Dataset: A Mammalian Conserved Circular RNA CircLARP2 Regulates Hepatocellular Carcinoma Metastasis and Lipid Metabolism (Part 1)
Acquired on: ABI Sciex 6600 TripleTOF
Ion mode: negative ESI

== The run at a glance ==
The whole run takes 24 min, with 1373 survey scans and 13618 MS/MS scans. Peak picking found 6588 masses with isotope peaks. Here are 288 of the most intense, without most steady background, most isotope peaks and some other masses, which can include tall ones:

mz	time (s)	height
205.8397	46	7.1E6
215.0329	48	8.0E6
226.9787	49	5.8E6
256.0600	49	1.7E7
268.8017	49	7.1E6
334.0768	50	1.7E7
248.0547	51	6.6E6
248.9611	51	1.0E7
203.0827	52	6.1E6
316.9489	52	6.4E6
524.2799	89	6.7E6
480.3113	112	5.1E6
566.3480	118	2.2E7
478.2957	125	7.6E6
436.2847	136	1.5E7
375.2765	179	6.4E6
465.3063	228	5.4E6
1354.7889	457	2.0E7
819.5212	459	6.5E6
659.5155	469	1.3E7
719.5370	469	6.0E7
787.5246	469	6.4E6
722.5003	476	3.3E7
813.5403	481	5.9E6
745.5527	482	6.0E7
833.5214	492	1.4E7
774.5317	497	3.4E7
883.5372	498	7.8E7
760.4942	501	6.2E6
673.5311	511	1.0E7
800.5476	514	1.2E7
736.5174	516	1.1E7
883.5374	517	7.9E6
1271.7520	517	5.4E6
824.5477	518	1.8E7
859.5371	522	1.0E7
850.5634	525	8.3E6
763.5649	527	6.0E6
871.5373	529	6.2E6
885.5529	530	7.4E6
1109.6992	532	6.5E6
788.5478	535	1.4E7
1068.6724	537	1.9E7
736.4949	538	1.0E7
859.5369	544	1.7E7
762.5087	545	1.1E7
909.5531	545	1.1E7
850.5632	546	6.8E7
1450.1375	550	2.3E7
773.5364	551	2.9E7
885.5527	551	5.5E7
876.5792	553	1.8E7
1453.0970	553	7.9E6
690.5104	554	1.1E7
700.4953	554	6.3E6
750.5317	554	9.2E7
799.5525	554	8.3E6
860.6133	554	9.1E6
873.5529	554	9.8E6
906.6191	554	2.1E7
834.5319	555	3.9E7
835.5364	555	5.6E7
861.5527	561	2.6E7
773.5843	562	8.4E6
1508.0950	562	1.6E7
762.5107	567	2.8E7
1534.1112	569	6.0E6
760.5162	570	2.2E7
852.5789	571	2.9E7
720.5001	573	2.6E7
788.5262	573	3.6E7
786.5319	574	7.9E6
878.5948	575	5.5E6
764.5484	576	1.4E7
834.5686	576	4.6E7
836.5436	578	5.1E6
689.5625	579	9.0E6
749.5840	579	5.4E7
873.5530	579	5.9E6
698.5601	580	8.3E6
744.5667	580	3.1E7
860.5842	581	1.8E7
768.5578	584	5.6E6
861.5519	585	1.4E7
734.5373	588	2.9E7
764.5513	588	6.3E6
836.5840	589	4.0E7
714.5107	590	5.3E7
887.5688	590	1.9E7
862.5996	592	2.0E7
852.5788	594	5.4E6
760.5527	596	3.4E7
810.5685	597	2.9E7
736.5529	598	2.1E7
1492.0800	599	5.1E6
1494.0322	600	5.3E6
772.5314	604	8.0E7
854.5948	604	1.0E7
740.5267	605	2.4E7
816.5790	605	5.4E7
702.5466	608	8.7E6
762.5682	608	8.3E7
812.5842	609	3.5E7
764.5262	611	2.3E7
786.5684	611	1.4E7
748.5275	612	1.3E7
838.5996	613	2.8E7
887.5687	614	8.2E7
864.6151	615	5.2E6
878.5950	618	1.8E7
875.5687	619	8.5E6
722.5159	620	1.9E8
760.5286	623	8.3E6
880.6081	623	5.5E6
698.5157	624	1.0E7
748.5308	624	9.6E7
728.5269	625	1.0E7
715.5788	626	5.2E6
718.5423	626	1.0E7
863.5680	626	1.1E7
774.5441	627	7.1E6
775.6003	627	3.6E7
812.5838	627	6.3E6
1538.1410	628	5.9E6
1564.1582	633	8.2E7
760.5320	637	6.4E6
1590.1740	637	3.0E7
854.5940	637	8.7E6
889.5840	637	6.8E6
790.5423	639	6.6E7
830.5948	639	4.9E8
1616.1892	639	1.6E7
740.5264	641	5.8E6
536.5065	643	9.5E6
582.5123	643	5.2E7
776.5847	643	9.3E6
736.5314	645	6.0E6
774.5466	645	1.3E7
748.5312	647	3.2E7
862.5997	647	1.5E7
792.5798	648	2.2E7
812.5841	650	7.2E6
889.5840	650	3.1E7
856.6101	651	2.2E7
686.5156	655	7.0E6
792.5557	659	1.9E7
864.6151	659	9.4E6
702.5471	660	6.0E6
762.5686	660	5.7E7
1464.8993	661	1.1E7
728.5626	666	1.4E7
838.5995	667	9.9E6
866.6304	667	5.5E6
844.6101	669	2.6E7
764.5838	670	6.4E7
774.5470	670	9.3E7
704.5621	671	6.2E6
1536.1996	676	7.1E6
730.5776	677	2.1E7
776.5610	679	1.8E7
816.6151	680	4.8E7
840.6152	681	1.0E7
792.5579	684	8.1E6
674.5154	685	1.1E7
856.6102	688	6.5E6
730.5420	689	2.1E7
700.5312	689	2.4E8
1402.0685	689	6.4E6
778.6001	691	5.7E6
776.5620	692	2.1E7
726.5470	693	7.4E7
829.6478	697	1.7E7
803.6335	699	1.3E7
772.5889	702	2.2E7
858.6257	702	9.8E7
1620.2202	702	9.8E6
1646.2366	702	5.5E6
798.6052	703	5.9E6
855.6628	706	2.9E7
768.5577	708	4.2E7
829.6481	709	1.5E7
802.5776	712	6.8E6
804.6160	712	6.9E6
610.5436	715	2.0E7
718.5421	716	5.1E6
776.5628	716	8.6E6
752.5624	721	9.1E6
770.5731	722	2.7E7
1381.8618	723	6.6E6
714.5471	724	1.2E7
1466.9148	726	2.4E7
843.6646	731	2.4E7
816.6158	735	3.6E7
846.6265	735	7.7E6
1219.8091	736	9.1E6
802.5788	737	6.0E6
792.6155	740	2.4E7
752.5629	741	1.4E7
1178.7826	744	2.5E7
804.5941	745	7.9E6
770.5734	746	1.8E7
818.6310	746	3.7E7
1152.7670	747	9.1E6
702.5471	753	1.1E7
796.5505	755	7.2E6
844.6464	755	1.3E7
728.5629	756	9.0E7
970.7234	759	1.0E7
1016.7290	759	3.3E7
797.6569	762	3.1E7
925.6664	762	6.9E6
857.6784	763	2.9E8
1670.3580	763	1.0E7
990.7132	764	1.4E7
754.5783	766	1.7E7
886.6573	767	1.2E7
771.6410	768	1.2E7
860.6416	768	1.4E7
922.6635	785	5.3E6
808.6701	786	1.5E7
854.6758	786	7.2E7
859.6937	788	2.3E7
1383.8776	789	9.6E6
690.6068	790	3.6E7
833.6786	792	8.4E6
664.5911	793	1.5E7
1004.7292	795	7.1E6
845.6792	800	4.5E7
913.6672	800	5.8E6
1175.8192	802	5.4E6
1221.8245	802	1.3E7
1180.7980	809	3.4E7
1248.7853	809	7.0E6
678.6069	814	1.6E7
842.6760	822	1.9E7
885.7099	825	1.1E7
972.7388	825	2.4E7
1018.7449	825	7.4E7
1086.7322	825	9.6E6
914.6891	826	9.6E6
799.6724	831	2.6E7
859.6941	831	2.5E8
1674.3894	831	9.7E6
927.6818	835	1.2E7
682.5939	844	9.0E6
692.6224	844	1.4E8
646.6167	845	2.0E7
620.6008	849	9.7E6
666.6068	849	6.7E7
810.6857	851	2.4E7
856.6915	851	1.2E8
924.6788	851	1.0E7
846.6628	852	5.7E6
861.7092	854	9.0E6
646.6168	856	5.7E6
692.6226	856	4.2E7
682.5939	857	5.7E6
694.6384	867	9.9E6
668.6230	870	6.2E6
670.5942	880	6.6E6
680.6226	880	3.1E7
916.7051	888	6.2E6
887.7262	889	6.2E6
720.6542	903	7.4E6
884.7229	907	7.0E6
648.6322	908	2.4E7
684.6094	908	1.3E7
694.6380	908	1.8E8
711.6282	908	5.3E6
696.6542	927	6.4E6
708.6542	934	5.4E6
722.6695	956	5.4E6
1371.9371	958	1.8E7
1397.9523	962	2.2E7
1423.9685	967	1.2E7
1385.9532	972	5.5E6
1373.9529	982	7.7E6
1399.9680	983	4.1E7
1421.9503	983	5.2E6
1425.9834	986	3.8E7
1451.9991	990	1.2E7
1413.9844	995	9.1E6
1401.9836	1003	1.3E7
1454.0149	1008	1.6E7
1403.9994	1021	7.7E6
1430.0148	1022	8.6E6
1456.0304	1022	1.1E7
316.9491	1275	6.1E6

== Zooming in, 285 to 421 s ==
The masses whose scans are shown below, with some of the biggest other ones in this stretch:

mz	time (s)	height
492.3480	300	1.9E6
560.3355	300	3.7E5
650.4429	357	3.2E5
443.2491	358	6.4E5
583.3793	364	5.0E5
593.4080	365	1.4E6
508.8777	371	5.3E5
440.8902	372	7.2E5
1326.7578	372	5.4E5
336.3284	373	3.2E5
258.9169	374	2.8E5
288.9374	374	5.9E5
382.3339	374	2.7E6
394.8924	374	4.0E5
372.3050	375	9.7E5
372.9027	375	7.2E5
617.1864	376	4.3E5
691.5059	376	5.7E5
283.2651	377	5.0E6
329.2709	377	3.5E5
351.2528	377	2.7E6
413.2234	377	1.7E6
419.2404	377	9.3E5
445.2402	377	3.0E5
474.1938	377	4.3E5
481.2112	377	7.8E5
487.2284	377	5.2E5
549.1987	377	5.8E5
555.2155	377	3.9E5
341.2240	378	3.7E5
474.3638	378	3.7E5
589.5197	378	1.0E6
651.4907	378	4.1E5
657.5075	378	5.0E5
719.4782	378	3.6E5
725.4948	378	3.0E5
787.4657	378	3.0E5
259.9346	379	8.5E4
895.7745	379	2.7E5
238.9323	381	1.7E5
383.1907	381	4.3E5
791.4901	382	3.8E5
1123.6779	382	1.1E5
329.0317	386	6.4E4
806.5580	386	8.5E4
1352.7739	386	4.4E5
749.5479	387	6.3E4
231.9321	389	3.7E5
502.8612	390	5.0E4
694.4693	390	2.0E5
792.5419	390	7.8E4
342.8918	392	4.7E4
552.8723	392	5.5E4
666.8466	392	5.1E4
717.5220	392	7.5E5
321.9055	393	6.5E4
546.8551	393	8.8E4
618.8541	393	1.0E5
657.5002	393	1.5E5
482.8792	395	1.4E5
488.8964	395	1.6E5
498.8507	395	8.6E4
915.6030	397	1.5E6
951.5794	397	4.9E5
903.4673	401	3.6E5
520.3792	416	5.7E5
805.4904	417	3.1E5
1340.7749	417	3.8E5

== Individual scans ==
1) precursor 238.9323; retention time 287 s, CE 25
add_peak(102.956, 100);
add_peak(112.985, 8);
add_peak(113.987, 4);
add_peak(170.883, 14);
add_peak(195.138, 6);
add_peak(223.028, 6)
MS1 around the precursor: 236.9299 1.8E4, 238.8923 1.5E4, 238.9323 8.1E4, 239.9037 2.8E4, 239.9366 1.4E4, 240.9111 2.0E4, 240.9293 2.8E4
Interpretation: Reads as inorganic or metal-containing ion.

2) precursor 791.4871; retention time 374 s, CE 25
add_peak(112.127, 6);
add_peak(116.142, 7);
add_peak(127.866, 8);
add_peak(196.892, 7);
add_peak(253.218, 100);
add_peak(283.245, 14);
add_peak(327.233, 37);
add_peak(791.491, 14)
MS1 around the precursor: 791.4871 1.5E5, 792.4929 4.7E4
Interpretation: C44H72O10P-; most likely C44H73O10P as [M-H]-. No structure assigned.

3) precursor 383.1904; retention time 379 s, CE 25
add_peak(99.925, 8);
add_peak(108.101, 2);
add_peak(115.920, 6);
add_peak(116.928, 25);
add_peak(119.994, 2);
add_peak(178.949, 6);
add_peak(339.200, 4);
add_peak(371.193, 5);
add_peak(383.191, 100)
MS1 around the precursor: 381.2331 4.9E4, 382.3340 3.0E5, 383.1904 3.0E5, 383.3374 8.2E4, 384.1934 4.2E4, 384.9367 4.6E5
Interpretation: Likely iron adduct ion: FeC16H38NO3Cl-.

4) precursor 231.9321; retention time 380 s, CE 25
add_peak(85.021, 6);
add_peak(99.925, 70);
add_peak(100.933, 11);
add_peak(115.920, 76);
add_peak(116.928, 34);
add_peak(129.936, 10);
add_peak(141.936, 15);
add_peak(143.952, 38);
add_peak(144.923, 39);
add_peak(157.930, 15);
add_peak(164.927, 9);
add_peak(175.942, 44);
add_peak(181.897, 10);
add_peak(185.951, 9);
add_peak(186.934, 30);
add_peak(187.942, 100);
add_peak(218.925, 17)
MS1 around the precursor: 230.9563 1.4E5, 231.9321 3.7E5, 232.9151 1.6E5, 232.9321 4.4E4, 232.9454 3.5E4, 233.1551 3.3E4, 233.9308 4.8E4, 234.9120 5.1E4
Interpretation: Reads as inorganic or metal-containing ion.

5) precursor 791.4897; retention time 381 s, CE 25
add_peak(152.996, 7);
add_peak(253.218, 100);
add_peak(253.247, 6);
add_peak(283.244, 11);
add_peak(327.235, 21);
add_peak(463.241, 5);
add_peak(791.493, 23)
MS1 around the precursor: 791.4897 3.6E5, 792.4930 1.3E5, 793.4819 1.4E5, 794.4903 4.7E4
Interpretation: [M-H]- of PG 16:1_22:6, C44H73O10P (rule-based lipid annotation).

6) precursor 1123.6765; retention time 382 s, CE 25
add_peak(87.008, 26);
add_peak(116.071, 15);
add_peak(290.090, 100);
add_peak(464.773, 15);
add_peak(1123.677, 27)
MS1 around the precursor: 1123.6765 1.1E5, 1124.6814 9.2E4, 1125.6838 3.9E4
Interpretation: C55H99N2O21-; most likely C55H100N2O21 as [M-H]-. No structure assigned. A better scan would help confirm this.
Candidates for C55H100N2O21 [M-H]-, with the chance of each:
  GM3 d20:1/12:0, CCCCCCCCCCCCCCCC=CC(O)C(COC1OC(CO)C(OC2OC(CO)C(O)C(OC3(C(=O)O)CC(O)C(NC(C)=O)C(C(O)C(O)CO)O3)C2O)C(O)C1O)NC(=O)CCCCCCCCCCC 0.25
  GM3 d18:1/14:0, CCCCCCCCCCCCCC=CC(O)C(COC1OC(CO)C(OC2OC(CO)C(O)C(OC3(C(=O)O)CC(O)C(NC(C)=O)C(C(O)C(O)CO)O3)C2O)C(O)C1O)NC(=O)CCCCCCCCCCCCC 0.16
  GM3 d18:0/14:1, CCCCC=CCCCCCCCC(=O)NC(COC1OC(CO)C(OC2OC(CO)C(O)C(OC3(C(=O)O)CC(O)C(NC(C)=O)C(C(O)C(O)CO)O3)C2O)C(O)C1O)C(O)CCCCCCCCCCCCCCC 0.10
  something else 0.49

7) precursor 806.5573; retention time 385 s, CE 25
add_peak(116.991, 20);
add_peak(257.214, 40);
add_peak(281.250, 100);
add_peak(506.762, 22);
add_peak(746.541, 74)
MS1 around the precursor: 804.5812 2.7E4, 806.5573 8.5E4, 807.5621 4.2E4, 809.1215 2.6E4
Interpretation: Tentatively the lipid PC 33:1;O (C41H80NO9P, [M+HCOO]-). A better scan would help confirm this.

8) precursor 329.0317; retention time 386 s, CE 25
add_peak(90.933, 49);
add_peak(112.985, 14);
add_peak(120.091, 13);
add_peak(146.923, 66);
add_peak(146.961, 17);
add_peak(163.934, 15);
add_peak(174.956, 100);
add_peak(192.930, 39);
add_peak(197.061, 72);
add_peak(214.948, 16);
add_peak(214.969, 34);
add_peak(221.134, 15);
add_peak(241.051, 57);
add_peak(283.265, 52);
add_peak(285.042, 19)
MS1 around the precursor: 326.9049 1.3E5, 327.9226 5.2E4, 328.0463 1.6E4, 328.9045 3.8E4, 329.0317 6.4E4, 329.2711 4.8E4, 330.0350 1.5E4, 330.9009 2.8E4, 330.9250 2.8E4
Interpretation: C16H9O8-; most likely C16H10O8 as [M-H]-. No structure assigned. Much of the strong signal is not assigned to this ion. The spectrum may be mixed.

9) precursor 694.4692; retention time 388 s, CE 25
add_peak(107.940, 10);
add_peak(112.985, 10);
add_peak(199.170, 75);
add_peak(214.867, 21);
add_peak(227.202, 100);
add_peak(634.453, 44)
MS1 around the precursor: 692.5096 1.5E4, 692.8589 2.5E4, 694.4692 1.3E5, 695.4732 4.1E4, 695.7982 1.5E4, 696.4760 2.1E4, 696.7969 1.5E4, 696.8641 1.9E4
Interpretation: C35H69NO10P-; most likely C34H68NO8P as [M+HCOO]-. No structure assigned.

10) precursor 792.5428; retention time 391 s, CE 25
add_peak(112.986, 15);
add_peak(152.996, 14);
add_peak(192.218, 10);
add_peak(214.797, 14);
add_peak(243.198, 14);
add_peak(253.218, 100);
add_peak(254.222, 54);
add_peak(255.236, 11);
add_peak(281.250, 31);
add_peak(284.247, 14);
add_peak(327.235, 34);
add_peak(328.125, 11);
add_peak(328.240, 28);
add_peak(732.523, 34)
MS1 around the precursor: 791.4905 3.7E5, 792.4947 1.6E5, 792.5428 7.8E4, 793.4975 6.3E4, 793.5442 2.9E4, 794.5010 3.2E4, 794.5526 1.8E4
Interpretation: Tentatively the lipid PC 32:1;O (C40H78NO9P, [M+HCOO]-). The spectrum may be mixed.

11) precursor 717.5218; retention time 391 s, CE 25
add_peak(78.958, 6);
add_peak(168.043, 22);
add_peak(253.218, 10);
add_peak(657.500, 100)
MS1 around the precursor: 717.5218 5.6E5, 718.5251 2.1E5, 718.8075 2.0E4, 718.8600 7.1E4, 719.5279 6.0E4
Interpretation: sphingomyelin; SM 32:2;O2; C37H73N2O6P; [M+HCOO]-.

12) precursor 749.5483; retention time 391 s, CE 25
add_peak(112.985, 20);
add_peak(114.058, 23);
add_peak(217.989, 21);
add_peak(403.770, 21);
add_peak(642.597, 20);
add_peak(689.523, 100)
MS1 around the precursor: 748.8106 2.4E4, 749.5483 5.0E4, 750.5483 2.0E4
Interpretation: Best ion formula, uncertain: C39H78N2O9P-. A better scan would help confirm this.

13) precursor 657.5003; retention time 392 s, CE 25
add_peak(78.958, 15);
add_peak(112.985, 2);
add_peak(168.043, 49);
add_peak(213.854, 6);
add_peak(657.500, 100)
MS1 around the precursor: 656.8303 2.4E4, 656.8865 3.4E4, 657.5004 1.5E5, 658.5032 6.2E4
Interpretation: Comes out with scan 11, which has this ion among its fragments, so it may be a piece formed before the scan. Going by this scan only: Likely the lipid SM 31:2;O2 (C36H71N2O6P, [M-H]-).

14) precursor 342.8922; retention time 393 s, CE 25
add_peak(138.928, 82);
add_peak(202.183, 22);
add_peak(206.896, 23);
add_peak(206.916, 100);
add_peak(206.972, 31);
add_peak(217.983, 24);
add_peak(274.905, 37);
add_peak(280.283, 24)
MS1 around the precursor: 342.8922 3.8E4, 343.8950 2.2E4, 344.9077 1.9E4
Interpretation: Reads as inorganic or metal-containing ion.

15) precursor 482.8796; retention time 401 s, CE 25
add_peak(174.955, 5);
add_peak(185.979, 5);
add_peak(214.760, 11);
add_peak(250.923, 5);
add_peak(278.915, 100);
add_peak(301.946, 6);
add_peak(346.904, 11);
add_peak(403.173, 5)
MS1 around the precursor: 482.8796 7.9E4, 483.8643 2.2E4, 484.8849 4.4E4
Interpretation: Reads as inorganic or metal-containing ion.

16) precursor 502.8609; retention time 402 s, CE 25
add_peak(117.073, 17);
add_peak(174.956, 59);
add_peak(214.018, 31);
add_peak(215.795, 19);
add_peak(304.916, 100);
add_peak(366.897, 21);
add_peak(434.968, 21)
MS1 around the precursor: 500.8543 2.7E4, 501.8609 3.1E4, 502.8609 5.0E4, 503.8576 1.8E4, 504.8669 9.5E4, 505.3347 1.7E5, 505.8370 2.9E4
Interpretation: Reads as inorganic or metal-containing ion.

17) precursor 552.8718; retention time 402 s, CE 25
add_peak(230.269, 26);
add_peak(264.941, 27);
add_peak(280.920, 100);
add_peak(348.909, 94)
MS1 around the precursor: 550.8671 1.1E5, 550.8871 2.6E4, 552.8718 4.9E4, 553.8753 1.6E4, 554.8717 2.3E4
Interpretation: Reads as inorganic or metal-containing ion.

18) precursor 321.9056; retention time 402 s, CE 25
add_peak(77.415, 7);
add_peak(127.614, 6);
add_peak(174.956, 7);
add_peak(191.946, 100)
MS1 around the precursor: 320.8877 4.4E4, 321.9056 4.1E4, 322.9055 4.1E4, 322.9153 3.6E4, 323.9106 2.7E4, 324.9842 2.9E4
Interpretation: Reads as inorganic or metal-containing ion. A better scan would help confirm this.

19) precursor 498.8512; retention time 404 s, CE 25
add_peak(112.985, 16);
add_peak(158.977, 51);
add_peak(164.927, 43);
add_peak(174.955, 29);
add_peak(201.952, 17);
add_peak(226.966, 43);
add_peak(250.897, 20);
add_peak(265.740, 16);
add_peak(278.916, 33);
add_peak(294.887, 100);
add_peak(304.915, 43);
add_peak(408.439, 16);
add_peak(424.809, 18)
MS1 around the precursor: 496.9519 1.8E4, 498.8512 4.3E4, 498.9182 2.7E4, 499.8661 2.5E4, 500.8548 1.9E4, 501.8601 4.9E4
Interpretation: Reads as inorganic or metal-containing ion.

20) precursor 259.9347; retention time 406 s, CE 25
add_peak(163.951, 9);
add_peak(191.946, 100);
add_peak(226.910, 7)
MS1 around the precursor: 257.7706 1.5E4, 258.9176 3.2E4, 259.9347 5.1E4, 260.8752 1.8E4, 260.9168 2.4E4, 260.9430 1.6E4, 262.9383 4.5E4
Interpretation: Reads as inorganic or metal-containing ion. A better scan would help confirm this.

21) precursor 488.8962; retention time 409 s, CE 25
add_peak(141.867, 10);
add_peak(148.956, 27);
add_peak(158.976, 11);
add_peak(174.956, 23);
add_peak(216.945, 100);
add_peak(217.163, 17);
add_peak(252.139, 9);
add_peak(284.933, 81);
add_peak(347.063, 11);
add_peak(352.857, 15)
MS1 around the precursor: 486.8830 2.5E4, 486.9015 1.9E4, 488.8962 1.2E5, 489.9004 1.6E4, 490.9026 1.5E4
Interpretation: Reads as inorganic or metal-containing ion.

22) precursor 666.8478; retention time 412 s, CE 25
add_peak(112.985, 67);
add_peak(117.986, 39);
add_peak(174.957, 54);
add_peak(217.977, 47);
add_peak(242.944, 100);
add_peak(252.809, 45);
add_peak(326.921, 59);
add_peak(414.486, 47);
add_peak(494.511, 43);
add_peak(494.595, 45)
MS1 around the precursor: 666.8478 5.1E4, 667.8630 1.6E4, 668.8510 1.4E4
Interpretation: Reads as inorganic or metal-containing ion.

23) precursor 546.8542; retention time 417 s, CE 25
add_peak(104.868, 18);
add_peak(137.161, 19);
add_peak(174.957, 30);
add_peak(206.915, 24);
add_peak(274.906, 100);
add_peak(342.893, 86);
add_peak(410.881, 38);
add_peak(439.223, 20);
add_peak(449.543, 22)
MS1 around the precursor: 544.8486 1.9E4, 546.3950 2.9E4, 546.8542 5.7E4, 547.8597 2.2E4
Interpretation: Reads as inorganic or metal-containing ion.

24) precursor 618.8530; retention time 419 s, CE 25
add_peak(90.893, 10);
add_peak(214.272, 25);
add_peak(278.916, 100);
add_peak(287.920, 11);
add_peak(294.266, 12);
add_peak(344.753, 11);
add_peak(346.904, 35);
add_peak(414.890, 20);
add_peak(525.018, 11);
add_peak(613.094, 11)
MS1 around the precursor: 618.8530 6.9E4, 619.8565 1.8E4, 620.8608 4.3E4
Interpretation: Reads as inorganic or metal-containing ion.

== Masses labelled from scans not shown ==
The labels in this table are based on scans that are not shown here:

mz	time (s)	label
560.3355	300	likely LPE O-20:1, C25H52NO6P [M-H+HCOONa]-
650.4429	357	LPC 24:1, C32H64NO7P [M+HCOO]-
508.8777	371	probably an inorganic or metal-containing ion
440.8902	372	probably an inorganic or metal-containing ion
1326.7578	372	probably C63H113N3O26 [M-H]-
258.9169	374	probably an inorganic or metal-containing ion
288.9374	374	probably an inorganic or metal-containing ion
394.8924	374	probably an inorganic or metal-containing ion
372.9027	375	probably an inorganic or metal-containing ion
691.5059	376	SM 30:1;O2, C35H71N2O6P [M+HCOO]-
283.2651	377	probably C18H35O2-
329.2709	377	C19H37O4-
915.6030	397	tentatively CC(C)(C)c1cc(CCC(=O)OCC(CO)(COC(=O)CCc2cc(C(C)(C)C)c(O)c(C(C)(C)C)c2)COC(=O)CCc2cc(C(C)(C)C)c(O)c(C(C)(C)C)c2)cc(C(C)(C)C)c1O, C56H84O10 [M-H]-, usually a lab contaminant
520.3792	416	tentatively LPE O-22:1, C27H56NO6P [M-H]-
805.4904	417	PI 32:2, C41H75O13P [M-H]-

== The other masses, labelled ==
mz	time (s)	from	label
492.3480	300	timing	probably [M-H]- of the molecule that gives 560.3355 (likely LPE O-20:1)
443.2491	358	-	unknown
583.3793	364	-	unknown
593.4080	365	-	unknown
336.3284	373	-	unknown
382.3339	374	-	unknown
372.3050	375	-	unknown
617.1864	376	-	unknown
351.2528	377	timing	probably [M-H+HCOONa]- of the molecule that gives 283.2651 (C18H36O2)
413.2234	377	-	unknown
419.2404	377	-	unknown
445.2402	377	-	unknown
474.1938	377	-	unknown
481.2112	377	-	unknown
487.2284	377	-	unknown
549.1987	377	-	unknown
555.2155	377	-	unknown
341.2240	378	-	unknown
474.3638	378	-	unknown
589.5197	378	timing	probably [2M+Na-2H]- of the molecule that gives 283.2651 (C18H36O2)
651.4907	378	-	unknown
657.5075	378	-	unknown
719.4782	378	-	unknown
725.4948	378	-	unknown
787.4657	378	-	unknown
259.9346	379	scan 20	probably an inorganic or metal-containing ion
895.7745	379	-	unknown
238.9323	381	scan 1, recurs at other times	probably an inorganic or metal-containing ion (perhaps background, or a peak's tail)
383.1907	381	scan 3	probably an iron adduct ion
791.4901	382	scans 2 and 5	PG 16:1_22:6 or its isomer BMP, C44H73O10P [M-H]-
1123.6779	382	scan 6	probably C55H100N2O21 [M-H]-
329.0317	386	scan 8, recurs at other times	probably C16H10O8 [M-H]- (the spectrum may be mixed) (perhaps background, or a peak's tail)
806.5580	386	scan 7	tentatively PC 33:1;O, C41H80NO9P [M+HCOO]-
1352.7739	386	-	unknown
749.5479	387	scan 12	tentatively C39H78N2O9P-
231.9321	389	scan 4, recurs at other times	probably an inorganic or metal-containing ion (perhaps background, or a peak's tail)
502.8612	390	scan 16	probably an inorganic or metal-containing ion
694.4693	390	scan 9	probably C34H68NO8P [M+HCOO]-
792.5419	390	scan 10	tentatively PC 32:1;O, C40H78NO9P [M+HCOO]- (the spectrum may be mixed)
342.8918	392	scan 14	probably an inorganic or metal-containing ion
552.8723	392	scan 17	probably an inorganic or metal-containing ion
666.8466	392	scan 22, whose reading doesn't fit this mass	unknown
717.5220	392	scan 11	SM 32:2;O2, C37H73N2O6P [M+HCOO]-
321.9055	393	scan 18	probably an inorganic or metal-containing ion
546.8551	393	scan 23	probably an inorganic or metal-containing ion
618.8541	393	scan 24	probably an inorganic or metal-containing ion
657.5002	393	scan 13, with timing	likely SM 31:2;O2, C36H71N2O6P [M-H]-, though it may just be an in-source fragment of the molecule that gives 717.5220 (SM 32:2;O2)
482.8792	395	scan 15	probably an inorganic or metal-containing ion
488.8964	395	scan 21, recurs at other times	probably an inorganic or metal-containing ion (perhaps background, or a peak's tail)
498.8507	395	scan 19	probably an inorganic or metal-containing ion
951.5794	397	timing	probably [M+Cl]- of the molecule that gives 915.6030 (C56H84O10), usually a lab contaminant
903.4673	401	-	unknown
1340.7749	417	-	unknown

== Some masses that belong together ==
- At 300 s, 2 masses probably come from one molecule, likely LPE O-20:1 (C25H52NO6P): 560.3355 [M-H+HCOONa]- and 492.3480 [M-H]-.
- At 377 s, 3 masses probably come from one molecule, C18H36O2: 283.2651 [M-H]-, 351.2528 [M-H+HCOONa]- and 589.5197 [2M+Na-2H]-.
- At 397 s, 2 masses probably come from one molecule, tentatively CC(C)(C)c1cc(CCC(=O)OCC(CO)(COC(=O)CCc2cc(C(C)(C)C)c(O)c(C(C)(C)C)c2)COC(=O)CCc2cc(C(C)(C)C)c(O)c(C(C)(C)C)c2)cc(C(C)(C)C)c1O (C56H84O10), usually a lab contaminant: 915.6030 [M-H]- and 951.5794 [M+Cl]-.